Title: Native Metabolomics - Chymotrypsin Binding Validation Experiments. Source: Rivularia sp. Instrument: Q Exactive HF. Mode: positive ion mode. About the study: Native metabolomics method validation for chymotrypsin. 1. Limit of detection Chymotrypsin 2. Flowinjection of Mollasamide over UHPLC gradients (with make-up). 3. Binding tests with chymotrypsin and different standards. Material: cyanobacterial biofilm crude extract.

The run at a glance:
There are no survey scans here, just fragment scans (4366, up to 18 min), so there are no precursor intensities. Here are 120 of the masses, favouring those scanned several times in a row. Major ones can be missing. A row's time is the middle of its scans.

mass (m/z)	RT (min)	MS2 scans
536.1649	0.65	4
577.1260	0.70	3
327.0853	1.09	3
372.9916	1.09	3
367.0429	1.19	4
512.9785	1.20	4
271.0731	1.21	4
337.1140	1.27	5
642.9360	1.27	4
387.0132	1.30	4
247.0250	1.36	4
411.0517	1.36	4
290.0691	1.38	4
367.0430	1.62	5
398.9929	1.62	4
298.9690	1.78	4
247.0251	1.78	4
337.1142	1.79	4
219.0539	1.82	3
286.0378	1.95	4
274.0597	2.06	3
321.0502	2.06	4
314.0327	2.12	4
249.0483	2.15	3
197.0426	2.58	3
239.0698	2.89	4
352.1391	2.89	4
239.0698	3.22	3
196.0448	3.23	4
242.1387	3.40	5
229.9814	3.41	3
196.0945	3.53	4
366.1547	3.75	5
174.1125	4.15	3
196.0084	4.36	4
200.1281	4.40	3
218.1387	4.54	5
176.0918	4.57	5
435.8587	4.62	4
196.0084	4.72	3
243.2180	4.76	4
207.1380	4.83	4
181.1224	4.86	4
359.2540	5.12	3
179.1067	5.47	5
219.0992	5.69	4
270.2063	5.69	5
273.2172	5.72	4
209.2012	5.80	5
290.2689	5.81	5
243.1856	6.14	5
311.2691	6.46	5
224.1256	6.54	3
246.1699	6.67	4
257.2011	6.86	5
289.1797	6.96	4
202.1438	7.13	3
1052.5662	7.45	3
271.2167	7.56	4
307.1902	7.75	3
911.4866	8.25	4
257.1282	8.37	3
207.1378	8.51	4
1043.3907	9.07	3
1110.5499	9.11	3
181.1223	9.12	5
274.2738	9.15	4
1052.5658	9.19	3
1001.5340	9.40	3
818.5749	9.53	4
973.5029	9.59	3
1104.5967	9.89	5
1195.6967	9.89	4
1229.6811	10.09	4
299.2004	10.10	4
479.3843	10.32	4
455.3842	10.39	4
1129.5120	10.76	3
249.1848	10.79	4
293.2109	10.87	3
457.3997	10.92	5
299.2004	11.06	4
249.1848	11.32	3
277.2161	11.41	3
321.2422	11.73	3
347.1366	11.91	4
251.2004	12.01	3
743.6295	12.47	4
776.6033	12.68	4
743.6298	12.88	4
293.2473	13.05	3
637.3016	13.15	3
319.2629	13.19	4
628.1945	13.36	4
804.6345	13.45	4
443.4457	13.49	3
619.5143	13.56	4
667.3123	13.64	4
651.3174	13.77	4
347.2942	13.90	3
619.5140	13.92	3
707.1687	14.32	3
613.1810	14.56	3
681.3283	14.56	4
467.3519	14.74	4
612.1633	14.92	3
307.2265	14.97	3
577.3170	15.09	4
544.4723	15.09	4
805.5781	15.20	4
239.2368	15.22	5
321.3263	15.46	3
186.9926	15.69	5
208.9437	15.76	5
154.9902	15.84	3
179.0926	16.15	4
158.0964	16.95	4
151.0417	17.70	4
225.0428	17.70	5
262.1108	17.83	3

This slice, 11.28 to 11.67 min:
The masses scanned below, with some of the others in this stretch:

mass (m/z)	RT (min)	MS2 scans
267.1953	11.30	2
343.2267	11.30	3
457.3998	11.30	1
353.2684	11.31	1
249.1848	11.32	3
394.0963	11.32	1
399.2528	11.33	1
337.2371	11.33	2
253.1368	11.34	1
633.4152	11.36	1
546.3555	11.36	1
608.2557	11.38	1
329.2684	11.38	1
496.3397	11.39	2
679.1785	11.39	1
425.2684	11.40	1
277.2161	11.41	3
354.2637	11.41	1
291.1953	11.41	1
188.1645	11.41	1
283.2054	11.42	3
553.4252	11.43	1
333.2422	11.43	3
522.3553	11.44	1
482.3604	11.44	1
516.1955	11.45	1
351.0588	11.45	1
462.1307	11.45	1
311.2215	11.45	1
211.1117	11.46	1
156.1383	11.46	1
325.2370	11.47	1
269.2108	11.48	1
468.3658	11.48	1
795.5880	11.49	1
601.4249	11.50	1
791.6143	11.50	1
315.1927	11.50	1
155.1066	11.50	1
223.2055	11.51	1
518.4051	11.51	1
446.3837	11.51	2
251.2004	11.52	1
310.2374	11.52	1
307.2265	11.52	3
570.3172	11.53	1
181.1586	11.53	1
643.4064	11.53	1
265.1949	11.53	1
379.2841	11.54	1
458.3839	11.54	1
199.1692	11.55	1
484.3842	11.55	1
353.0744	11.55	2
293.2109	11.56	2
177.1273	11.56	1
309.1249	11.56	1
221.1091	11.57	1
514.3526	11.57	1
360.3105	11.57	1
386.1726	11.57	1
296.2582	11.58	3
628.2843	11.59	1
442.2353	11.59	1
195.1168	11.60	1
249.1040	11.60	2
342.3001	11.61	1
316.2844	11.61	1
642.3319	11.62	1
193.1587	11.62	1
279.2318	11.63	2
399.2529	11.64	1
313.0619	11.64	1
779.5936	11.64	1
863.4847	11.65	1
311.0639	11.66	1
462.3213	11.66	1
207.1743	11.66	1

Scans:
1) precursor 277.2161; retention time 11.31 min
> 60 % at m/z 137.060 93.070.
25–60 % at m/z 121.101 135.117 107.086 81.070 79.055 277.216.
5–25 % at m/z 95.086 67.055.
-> The ion is C18H29O2+.
Peaks:
67.055 C5H7+
79.055 C6H7+ (loss of C12H22O2)
81.070 C6H9+ (loss of C12H20O2)
93.070 C7H9+ (loss of C11H20O2)
95.086 C7H11+ (loss of C11H18O2)
107.086 C8H11+ (loss of C10H18O2)
121.101 C9H13+ (loss of C9H16O2)
135.117 C10H15+ (loss of C8H14O2)
137.060 C8H9O2+ (loss of C10H20)
277.216 C18H29O2+ (precursor)

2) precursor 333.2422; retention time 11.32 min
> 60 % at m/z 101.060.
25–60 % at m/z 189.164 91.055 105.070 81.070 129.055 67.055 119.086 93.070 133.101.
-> The ion is C21H33O3+.
Peaks:
67.055 C5H7+
81.070 C6H9+
91.055 C7H7+
93.070 C7H9+
101.060 C5H9O2+
105.070 C8H9+
119.086 C9H11+
129.055 C6H9O3+
133.101 C10H13+
189.164 C14H21+ (loss of C7H12O3)

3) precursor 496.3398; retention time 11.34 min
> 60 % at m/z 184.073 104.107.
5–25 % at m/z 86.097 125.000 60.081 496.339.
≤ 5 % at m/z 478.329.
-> Level 3: LPC 16:0 | C24H50NO7P | [M+H]+.
Peaks:
60.081 C3H10N+
86.097 C5H12N+
104.107 C5H14NO+
125.000 C2H6O4P+
184.073 C5H15NO4P+
496.339 C24H51NO7P+ (precursor)

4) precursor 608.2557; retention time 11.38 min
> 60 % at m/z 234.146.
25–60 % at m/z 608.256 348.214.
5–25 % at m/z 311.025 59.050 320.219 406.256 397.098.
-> Tentative formulas, best first: C26H42NO15+ 0.35. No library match.

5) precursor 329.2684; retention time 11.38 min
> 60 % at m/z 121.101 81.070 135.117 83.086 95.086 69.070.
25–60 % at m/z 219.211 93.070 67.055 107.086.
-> [M+H]+ of MG 16:1, C19H36O4.
Peaks:
67.055 C5H7+
69.070 C5H9+
81.070 C6H9+
83.086 C6H11+
93.070 C7H9+
95.086 C7H11+
107.086 C8H11+
121.101 C9H13+
135.117 C10H15+
219.211 C16H27+

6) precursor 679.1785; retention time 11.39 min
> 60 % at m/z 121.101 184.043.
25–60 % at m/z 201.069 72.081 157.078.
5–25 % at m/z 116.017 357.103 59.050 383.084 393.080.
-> Tentative composition C28H41Cl2N4O7S2+.
Chance of each structure for C28H40Cl2N4O7S2 [M+H]+:
CC(C)C1NC(=O)CNC(=O)C2CSC(=N2)C(C(C)(C)O)OC(=O)C(C)(C)C(CCCC(C)(Cl)Cl)OC(=O)c2csc1n2: 0.10
other: 0.90
Peaks:
59.050 C3H7O+
72.081 C4H10N+
116.017 C4H6NOS+
121.101 C9H13+
157.078 C9H14Cl+
184.043 C8H10NO2S+

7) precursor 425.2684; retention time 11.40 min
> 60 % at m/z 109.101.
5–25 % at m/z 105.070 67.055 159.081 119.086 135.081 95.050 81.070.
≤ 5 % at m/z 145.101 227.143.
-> Tentatively Apo-10a(2)-fucoxanthinal, CC(C=CC=O)=CC=CC=C(C)C=CC=C(C)C(=O)CC12OC1(C)CC(O)CC2(C)C or a related isomer (C27H36O4, [M+H]+). Likely class: Prenol lipids.
Chance of each structure for C27H36O4 [M+H]+:
Apo-10a(2)-fucoxanthinal, CC(C=CC=O)=CC=CC=C(C)C=CC=C(C)C(=O)CC12OC1(C)CC(O)CC2(C)C: 0.40
CC(C=CC=O)=CC=CC=C(C)C=CC=C(C)C(=O)CC(=O)C1(C)CC(O)CC1(C)C (in silico): 0.05
other: 0.55
Peaks:
67.055 C5H7+
81.070 C6H9+
95.050 C6H7O+
105.070 C8H9+
109.101 C8H13+
119.086 C9H11+
135.081 C9H11O+
145.101 C11H13+
159.081 C11H11O+
227.143 C16H19O+ (loss of C11H18O3)

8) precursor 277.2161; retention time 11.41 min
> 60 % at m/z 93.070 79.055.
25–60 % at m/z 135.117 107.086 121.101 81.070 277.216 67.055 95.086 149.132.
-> The ion is C18H29O2+.
Peaks:
67.055 C5H7+
79.055 C6H7+ (loss of C12H22O2)
81.070 C6H9+ (loss of C12H20O2)
93.070 C7H9+ (loss of C11H20O2)
95.086 C7H11+ (loss of C11H18O2)
107.086 C8H11+ (loss of C10H18O2)
121.101 C9H13+ (loss of C9H16O2)
135.117 C10H15+ (loss of C8H14O2)
149.132 C11H17+ (loss of C7H12O2)
277.216 C18H29O2+ (precursor)

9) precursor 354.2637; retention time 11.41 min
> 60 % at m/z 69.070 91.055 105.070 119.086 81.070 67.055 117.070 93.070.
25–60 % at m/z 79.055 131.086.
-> The ion is C20H36NO4+.
Peaks:
67.055 C5H7+
69.070 C5H9+
79.055 C6H7+
81.070 C6H9+
91.055 C7H7+
93.070 C7H9+
105.070 C8H9+
117.070 C9H9+
119.086 C9H11+
131.086 C10H11+

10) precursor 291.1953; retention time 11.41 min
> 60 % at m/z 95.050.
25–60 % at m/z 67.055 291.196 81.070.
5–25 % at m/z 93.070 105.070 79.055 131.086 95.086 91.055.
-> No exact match. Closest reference: FA 18:3;O2 ([M+H-H2O]+ 293.2111), shifted by -2.0157 (-H2). That gives C18H27O3+. The link is tentative.
Peaks:
67.055 C5H7+
79.055 C6H7+
81.070 C6H9+
91.055 C7H7+
93.070 C7H9+ (loss of C11H18O3)
95.050 C6H7O+ (loss of C12H20O2)
95.086 C7H11+ (loss of C11H16O3)
105.070 C8H9+ (loss of C10H18O3)
131.086 C10H11+ (loss of C8H16O3)
291.196 C18H27O3+ (precursor)

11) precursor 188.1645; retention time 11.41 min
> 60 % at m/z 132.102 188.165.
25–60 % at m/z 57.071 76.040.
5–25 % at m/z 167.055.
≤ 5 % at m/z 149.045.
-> C10H22NO2+; most likely C10H21NO2 as [M+H]+. No structure assigned. Likely class: Carboxylic acids and derivatives.
Peaks:
57.071 C4H9+ (loss of C6H13NO2)
76.040 C2H6NO2+ (loss of C8H16)
132.102 C6H14NO2+ (loss of C4H8)
188.165 C10H22NO2+ (precursor)

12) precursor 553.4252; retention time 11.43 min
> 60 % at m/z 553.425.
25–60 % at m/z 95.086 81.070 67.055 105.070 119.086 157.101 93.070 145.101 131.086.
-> Tentative composition C36H57O4+.
Peaks:
67.055 C5H7+
81.070 C6H9+
93.070 C7H9+
95.086 C7H11+
105.070 C8H9+
119.086 C9H11+
131.086 C10H11+
145.101 C11H13+
157.101 C12H13+
553.425 C36H57O4+ (precursor)

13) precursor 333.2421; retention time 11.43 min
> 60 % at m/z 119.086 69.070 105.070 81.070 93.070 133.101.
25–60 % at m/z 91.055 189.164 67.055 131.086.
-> The ion is C21H33O3+.
Peaks:
67.055 C5H7+
69.070 C5H9+
81.070 C6H9+
91.055 C7H7+
93.070 C7H9+
105.070 C8H9+
119.086 C9H11+
131.086 C10H11+
133.101 C10H13+
189.164 C14H21+ (loss of C7H12O3)

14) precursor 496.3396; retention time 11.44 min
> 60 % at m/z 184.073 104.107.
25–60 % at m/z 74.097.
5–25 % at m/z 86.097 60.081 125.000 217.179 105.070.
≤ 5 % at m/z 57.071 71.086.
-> Level 3: LPC 16:0 | C24H50NO7P | [M+H]+.
Peaks:
57.071 C4H9+
60.081 C3H10N+
74.097 C4H12N+
86.097 C5H12N+
104.107 C5H14NO+
105.070 C8H9+
125.000 C2H6O4P+
184.073 C5H15NO4P+

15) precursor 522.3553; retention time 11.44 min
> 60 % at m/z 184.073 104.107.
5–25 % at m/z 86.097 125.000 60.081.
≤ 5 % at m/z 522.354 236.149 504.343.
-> LPC 18:1, C26H52NO7P, [M+H]+; lysophosphatidylcholine by its class-specific fragments.
Peaks:
60.081 C3H10N+
86.097 C5H12N+
104.107 C5H14NO+
125.000 C2H6O4P+
184.073 C5H15NO4P+
522.354 C26H53NO7P+ (precursor)

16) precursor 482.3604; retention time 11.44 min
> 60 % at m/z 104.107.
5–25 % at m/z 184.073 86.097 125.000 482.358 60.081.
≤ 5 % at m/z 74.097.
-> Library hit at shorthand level: LPC O-16:0 | C24H52NO6P | [M+H]+.
Peaks:
60.081 C3H10N+
86.097 C5H12N+
104.107 C5H14NO+
125.000 C2H6O4P+
184.073 C5H15NO4P+
482.358 C24H53NO6P+ (precursor)

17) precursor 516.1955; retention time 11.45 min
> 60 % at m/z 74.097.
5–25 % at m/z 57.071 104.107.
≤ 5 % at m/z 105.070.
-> Small ions: 104.107 C5H14NO+, 74.097 C4H12N+. Tentative formulas, best first: C37H26NO2+ 0.41. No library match.

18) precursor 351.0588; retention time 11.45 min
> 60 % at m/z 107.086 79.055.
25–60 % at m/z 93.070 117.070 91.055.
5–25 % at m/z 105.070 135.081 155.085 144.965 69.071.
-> Small ions: 135.081 C9H11O+, 117.070 C9H9+, 107.086 C8H11+, 105.070 C8H9+, 93.070 C7H9+, 91.055 C7H7+, 79.055 C6H7+. Commonly read as 91.055 (benzyl or tropylium), though other structures fit. Tentative formulas, best first: C17H20BrO3+ 0.24. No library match.

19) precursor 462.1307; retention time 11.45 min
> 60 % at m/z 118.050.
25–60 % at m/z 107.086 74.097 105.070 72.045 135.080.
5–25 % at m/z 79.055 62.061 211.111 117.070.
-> Small ions: 118.050 C4H8NO3+, 117.070 C9H9+, 107.086 C8H11+, 105.070 C8H9+, 79.055 C6H7+, 74.097 C4H12N+, 72.045 C3H6NO+, 62.061 C2H8NO+. No formula scored well. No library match.

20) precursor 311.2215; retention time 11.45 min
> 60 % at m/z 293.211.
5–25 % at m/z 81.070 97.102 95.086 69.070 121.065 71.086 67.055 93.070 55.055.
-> The ion is C18H31O4+.
Peaks:
55.055 C4H7+
67.055 C5H7+
69.070 C5H9+
71.086 C5H11+
81.070 C6H9+
93.070 C7H9+
95.086 C7H11+
97.102 C7H13+
121.065 C8H9O+ (loss of C10H22O3)
293.211 C18H29O3+ (loss of H2O)

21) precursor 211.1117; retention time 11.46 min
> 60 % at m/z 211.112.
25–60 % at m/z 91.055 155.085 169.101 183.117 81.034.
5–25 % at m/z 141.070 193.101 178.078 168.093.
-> The ion is C15H15O+.
Peaks:
81.034 C5H5O+ (loss of C10H10)
91.055 C7H7+ (loss of C8H8O)
141.070 C11H9+ (loss of C4H6O)
155.085 C12H11+ (loss of C3H4O)
168.093 C13H12+•
169.101 C13H13+ (loss of C2H2O)
178.078 C14H10+•
183.117 C14H15+ (loss of CO)
193.101 C15H13+ (loss of H2O)
211.112 C15H15O+ (precursor)

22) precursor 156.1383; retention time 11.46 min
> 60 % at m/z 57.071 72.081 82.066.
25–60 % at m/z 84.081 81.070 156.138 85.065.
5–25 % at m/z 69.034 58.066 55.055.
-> C9H18NO+; most likely C9H17NO as [M+H]+. No structure assigned.
Peaks:
55.055 C4H7+ (loss of C5H11NO)
57.071 C4H9+ (loss of C5H9NO)
58.066 C3H8N+ (loss of C6H10O)
69.034 C4H5O+ (loss of C5H13N)
72.081 C4H10N+ (loss of C5H8O)
81.070 C6H9+ (loss of C3H9NO)
82.066 C5H8N+ (loss of C4H10O)
84.081 C5H10N+ (loss of C4H8O)
85.065 C5H9O+ (loss of C4H9N)
156.138 C9H18NO+ (precursor)

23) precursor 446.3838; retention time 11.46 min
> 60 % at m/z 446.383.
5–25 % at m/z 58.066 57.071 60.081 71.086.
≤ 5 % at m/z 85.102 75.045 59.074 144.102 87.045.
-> The ion is C25H52NO5+.
Peaks:
57.071 C4H9+
58.066 C3H8N+
60.081 C3H10N+
71.086 C5H11+
75.045 C3H7O2+
85.102 C6H13+
87.045 C4H7O2+
144.102 C7H14NO2+
446.383 C25H52NO5+ (precursor)

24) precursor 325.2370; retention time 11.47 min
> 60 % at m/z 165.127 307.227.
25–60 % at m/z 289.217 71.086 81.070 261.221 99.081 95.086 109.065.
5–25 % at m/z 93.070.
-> C19H33O4+; most likely C19H32O4 as [M+H]+. No structure assigned.
Peaks:
71.086 C5H11+
81.070 C6H9+
93.070 C7H9+
95.086 C7H11+
99.081 C6H11O+
109.065 C7H9O+
165.127 C11H17O+ (loss of C8H16O3)
289.217 C19H29O2+ (loss of 2 H2O)
307.227 C19H31O3+ (loss of H2O)

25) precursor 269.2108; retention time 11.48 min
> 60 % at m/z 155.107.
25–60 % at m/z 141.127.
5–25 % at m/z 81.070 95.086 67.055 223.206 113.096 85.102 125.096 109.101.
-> Tentatively the lipid FA 16:2;O (C16H28O3, [M+H]+).
Peaks:
67.055 C5H7+
81.070 C6H9+ (loss of C10H20O3)
85.102 C6H13+ (loss of C10H16O3)
95.086 C7H11+ (loss of C9H18O3)
109.101 C8H13+ (loss of C8H16O3)
113.096 C7H13O+ (loss of C9H16O2)
125.096 C8H13O+ (loss of C8H16O2)
141.127 C9H17O+ (loss of C7H12O2)
155.107 C9H15O2+ (loss of C7H14O)
223.206 C15H27O+ (loss of CH2O2)

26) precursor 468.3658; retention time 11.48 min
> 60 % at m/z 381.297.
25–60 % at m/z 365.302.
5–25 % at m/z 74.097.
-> The ion is C25H51NNaO5+. Another ion of the same compound would help confirm this.

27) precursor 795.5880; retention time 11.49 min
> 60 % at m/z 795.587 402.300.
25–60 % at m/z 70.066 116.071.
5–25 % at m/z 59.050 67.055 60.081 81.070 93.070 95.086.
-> Small ions: 116.071 C5H10NO2+, 95.086 C7H11+, 93.070 C7H9+, 81.070 C6H9+, 70.066 C4H8N+, 67.055 C5H7+. Commonly read as 70.066 (proline immonium), though other structures fit. No formula scored well. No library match.

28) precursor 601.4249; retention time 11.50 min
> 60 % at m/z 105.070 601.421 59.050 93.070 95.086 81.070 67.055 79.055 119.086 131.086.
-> Small ions: 131.086 C10H11+, 119.086 C9H11+, 105.070 C8H9+, 95.086 C7H11+, 93.070 C7H9+, 81.070 C6H9+, 79.055 C6H7+, 67.055 C5H7+. No formula scored well. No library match.

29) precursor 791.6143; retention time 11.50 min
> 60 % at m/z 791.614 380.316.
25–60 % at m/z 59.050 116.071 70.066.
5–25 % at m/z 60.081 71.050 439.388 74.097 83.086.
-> Small ions: 116.071 C5H10NO2+, 83.086 C6H11+, 74.097 C4H12N+, 71.050 C4H7O+, 70.066 C4H8N+. Commonly read as 70.066 (proline immonium), though other structures fit. No formula scored well. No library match.

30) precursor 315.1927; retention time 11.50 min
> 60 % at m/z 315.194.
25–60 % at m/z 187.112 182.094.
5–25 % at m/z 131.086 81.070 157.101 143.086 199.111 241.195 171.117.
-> The ion is C18H28NaO3+. Another ion of the same compound would help confirm this.
Peaks:
81.070 C6H9+
131.086 C10H11+ (loss of C8H17NaO3)
143.086 C11H11+
157.101 C12H13+
171.117 C13H15+
182.094 C10H14O3+•
187.112 C13H15O+
241.195 C18H25+
315.194 C18H28NaO3+ (precursor)

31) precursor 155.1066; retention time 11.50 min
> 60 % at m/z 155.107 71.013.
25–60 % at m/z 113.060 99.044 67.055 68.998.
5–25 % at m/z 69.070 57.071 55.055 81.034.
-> The ion is C9H15O2+.
Peaks:
55.055 C4H7+ (loss of C5H8O2)
57.071 C4H9+ (loss of C5H6O2)
67.055 C5H7+ (loss of C4H8O2)
68.998 C3HO2+ (loss of C6H14)
69.070 C5H9+ (loss of C4H6O2)
71.013 C3H3O2+ (loss of C6H12)
81.034 C5H5O+ (loss of C4H10O)
99.044 C5H7O2+ (loss of C4H8)
113.060 C6H9O2+ (loss of C3H6)
155.107 C9H15O2+ (precursor)

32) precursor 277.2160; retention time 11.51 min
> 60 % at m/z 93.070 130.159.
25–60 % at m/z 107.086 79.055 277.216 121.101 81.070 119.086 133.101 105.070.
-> The ion is C18H29O2+.
Peaks:
79.055 C6H7+ (loss of C12H22O2)
81.070 C6H9+ (loss of C12H20O2)
93.070 C7H9+ (loss of C11H20O2)
105.070 C8H9+ (loss of C10H20O2)
107.086 C8H11+ (loss of C10H18O2)
119.086 C9H11+ (loss of C9H18O2)
121.101 C9H13+ (loss of C9H16O2)
133.101 C10H13+ (loss of C8H16O2)
277.216 C18H29O2+ (precursor)

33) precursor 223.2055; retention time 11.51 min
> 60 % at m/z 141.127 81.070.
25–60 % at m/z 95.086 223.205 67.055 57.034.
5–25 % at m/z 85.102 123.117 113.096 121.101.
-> The ion is C15H27O+.
Peaks:
57.034 C3H5O+ (loss of C12H22)
67.055 C5H7+ (loss of C10H20O)
81.070 C6H9+ (loss of C9H18O)
85.102 C6H13+ (loss of C9H14O)
95.086 C7H11+ (loss of C8H16O)
113.096 C7H13O+ (loss of C8H14)
121.101 C9H13+ (loss of C6H14O)
123.117 C9H15+ (loss of C6H12O)
141.127 C9H17O+ (loss of C6H10)
223.205 C15H27O+ (precursor)

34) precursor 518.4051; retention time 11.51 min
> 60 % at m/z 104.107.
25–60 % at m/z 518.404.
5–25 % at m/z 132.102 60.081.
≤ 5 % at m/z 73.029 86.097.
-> The ion is C28H56NO7+.
Peaks:
60.081 C3H10N+
73.029 C3H5O2+
86.097 C5H12N+
104.107 C5H14NO+
132.102 C6H14NO2+
518.404 C28H56NO7+ (precursor)

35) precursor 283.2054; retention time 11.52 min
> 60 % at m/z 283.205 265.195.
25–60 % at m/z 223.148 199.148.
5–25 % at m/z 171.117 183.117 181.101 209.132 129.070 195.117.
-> The ion is C20H27O+.
Peaks:
129.070 C10H9+ (loss of C10H18O)
171.117 C13H15+ (loss of C7H12O)
181.101 C14H13+ (loss of C6H14O)
183.117 C14H15+ (loss of C6H12O)
195.117 C15H15+ (loss of C5H12O)
199.148 C15H19+ (loss of C5H8O)
209.132 C16H17+ (loss of C4H10O)
223.148 C17H19+ (loss of C3H8O)
283.205 C20H27O+ (precursor)

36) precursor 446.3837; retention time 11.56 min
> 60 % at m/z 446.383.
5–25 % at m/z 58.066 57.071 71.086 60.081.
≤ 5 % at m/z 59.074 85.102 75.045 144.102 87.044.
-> The ion is C25H52NO5+.
Peaks:
57.071 C4H9+
58.066 C3H8N+
60.081 C3H10N+
71.086 C5H11+
75.045 C3H7O2+
85.102 C6H13+
87.044 C4H7O2+
144.102 C7H14NO2+
446.383 C25H52NO5+ (precursor)

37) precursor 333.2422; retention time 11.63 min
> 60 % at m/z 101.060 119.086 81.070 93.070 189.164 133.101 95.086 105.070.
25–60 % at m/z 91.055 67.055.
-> The ion is C21H33O3+.
Peaks:
67.055 C5H7+
81.070 C6H9+
91.055 C7H7+
93.070 C7H9+
95.086 C7H11+
101.060 C5H9O2+
105.070 C8H9+
119.086 C9H11+
133.101 C10H13+
189.164 C14H21+ (loss of C7H12O3)

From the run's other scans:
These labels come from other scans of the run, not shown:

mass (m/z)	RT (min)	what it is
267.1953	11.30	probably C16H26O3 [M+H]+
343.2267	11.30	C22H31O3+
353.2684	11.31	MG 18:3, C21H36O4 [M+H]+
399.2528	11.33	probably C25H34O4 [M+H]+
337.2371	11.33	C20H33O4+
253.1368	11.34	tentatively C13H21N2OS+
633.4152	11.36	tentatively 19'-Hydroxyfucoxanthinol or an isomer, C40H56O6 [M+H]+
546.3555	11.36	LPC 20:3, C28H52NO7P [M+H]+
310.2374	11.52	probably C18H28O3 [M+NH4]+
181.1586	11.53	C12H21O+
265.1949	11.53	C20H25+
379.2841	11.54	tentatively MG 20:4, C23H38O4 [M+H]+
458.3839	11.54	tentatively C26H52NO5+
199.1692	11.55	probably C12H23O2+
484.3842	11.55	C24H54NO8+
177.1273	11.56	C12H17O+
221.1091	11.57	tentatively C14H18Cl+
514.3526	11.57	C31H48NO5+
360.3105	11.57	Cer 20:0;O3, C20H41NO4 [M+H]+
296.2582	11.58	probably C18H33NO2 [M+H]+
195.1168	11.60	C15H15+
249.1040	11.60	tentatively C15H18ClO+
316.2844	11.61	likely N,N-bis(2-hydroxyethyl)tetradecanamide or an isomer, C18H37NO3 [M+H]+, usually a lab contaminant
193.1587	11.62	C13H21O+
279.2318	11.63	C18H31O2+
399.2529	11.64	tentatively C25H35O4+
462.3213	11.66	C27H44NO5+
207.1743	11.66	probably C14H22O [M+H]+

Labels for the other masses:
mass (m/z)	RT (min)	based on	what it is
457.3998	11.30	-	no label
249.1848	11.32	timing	probably [M+H-H2O]+ of the molecule that gives 267.1953 (C16H26O3)
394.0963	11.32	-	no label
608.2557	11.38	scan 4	no label
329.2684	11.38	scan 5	MG 16:1, C19H36O4 [M+H]+
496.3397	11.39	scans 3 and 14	LPC 16:0, C24H50NO7P [M+H]+
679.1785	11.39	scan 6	tentatively C28H41Cl2N4O7S2+
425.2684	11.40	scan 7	tentatively Apo-10a(2)-fucoxanthinal or an isomer, C27H36O4 [M+H]+
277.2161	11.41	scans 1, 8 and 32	C18H29O2+, in a PEG-type series, so probably a contaminant
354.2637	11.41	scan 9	C20H36NO4+
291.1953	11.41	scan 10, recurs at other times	C18H27O3+ (perhaps background, or a peak's tail)
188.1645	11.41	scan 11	probably C10H21NO2 [M+H]+
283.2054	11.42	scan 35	C20H27O+
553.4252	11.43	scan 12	tentatively C36H57O4+
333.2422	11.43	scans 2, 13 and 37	C21H33O3+
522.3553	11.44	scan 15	LPC 18:1, C26H52NO7P [M+H]+
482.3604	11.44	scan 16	putatively LPC O-16:0, C24H52NO6P [M+H]+
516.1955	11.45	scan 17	no label
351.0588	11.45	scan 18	no label
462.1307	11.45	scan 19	no label
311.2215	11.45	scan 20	C18H31O4+
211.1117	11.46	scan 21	C15H15O+
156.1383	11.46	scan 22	probably C9H17NO [M+H]+
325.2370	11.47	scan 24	probably C19H32O4 [M+H]+
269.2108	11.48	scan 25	tentatively FA 16:2;O, C16H28O3 [M+H]+
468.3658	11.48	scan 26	probably C25H51NNaO5+
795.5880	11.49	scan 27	no label
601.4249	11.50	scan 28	no label
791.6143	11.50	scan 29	no label
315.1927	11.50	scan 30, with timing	probably [M+Na]+ of the molecule that gives 310.2374 (C18H28O3)
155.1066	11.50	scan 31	C9H15O2+
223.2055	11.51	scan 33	C15H27O+
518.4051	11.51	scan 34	C28H56NO7+
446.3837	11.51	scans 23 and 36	C25H52NO5+
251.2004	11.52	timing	probably [M+H-H2O]+ of the molecule that gives 269.2108 (tentatively FA 16:2;O)
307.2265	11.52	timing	probably [M+H-H2O]+ of the molecule that gives 325.2370 (C19H32O4)
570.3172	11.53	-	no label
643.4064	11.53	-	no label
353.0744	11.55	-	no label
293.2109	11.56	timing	probably [M+H]+ of the molecule that gives 310.2374 (C18H28O3)
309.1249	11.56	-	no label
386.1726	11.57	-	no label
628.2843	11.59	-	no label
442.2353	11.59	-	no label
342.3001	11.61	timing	probably [M+H-H2O]+ of the molecule that gives 360.3105 (Cer 20:0;O3)
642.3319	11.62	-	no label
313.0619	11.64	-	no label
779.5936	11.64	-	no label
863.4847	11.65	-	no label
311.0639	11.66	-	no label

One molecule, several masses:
- At 11.30 min, 2 masses probably come from one molecule, C16H26O3: 267.1953 [M+H]+ and 249.1848 [M+H-H2O]+.
- At 11.47 min, 2 masses probably come from one molecule, C19H32O4: 325.2370 [M+H]+ and 307.2265 [M+H-H2O]+.
- At 11.48 min, 2 masses probably come from one molecule, tentatively FA 16:2;O (C16H28O3): 269.2108 [M+H]+ and 251.2004 [M+H-H2O]+.
- At 11.52 min, 3 masses probably come from one molecule, C18H28O3: 310.2374 [M+NH4]+, 293.2109 [M+H]+ and 315.1927 [M+Na]+.
- At 11.57 min, 2 masses probably come from one molecule, Cer 20:0;O3 (C20H41NO4): 360.3105 [M+H]+ and 342.3001 [M+H-H2O]+.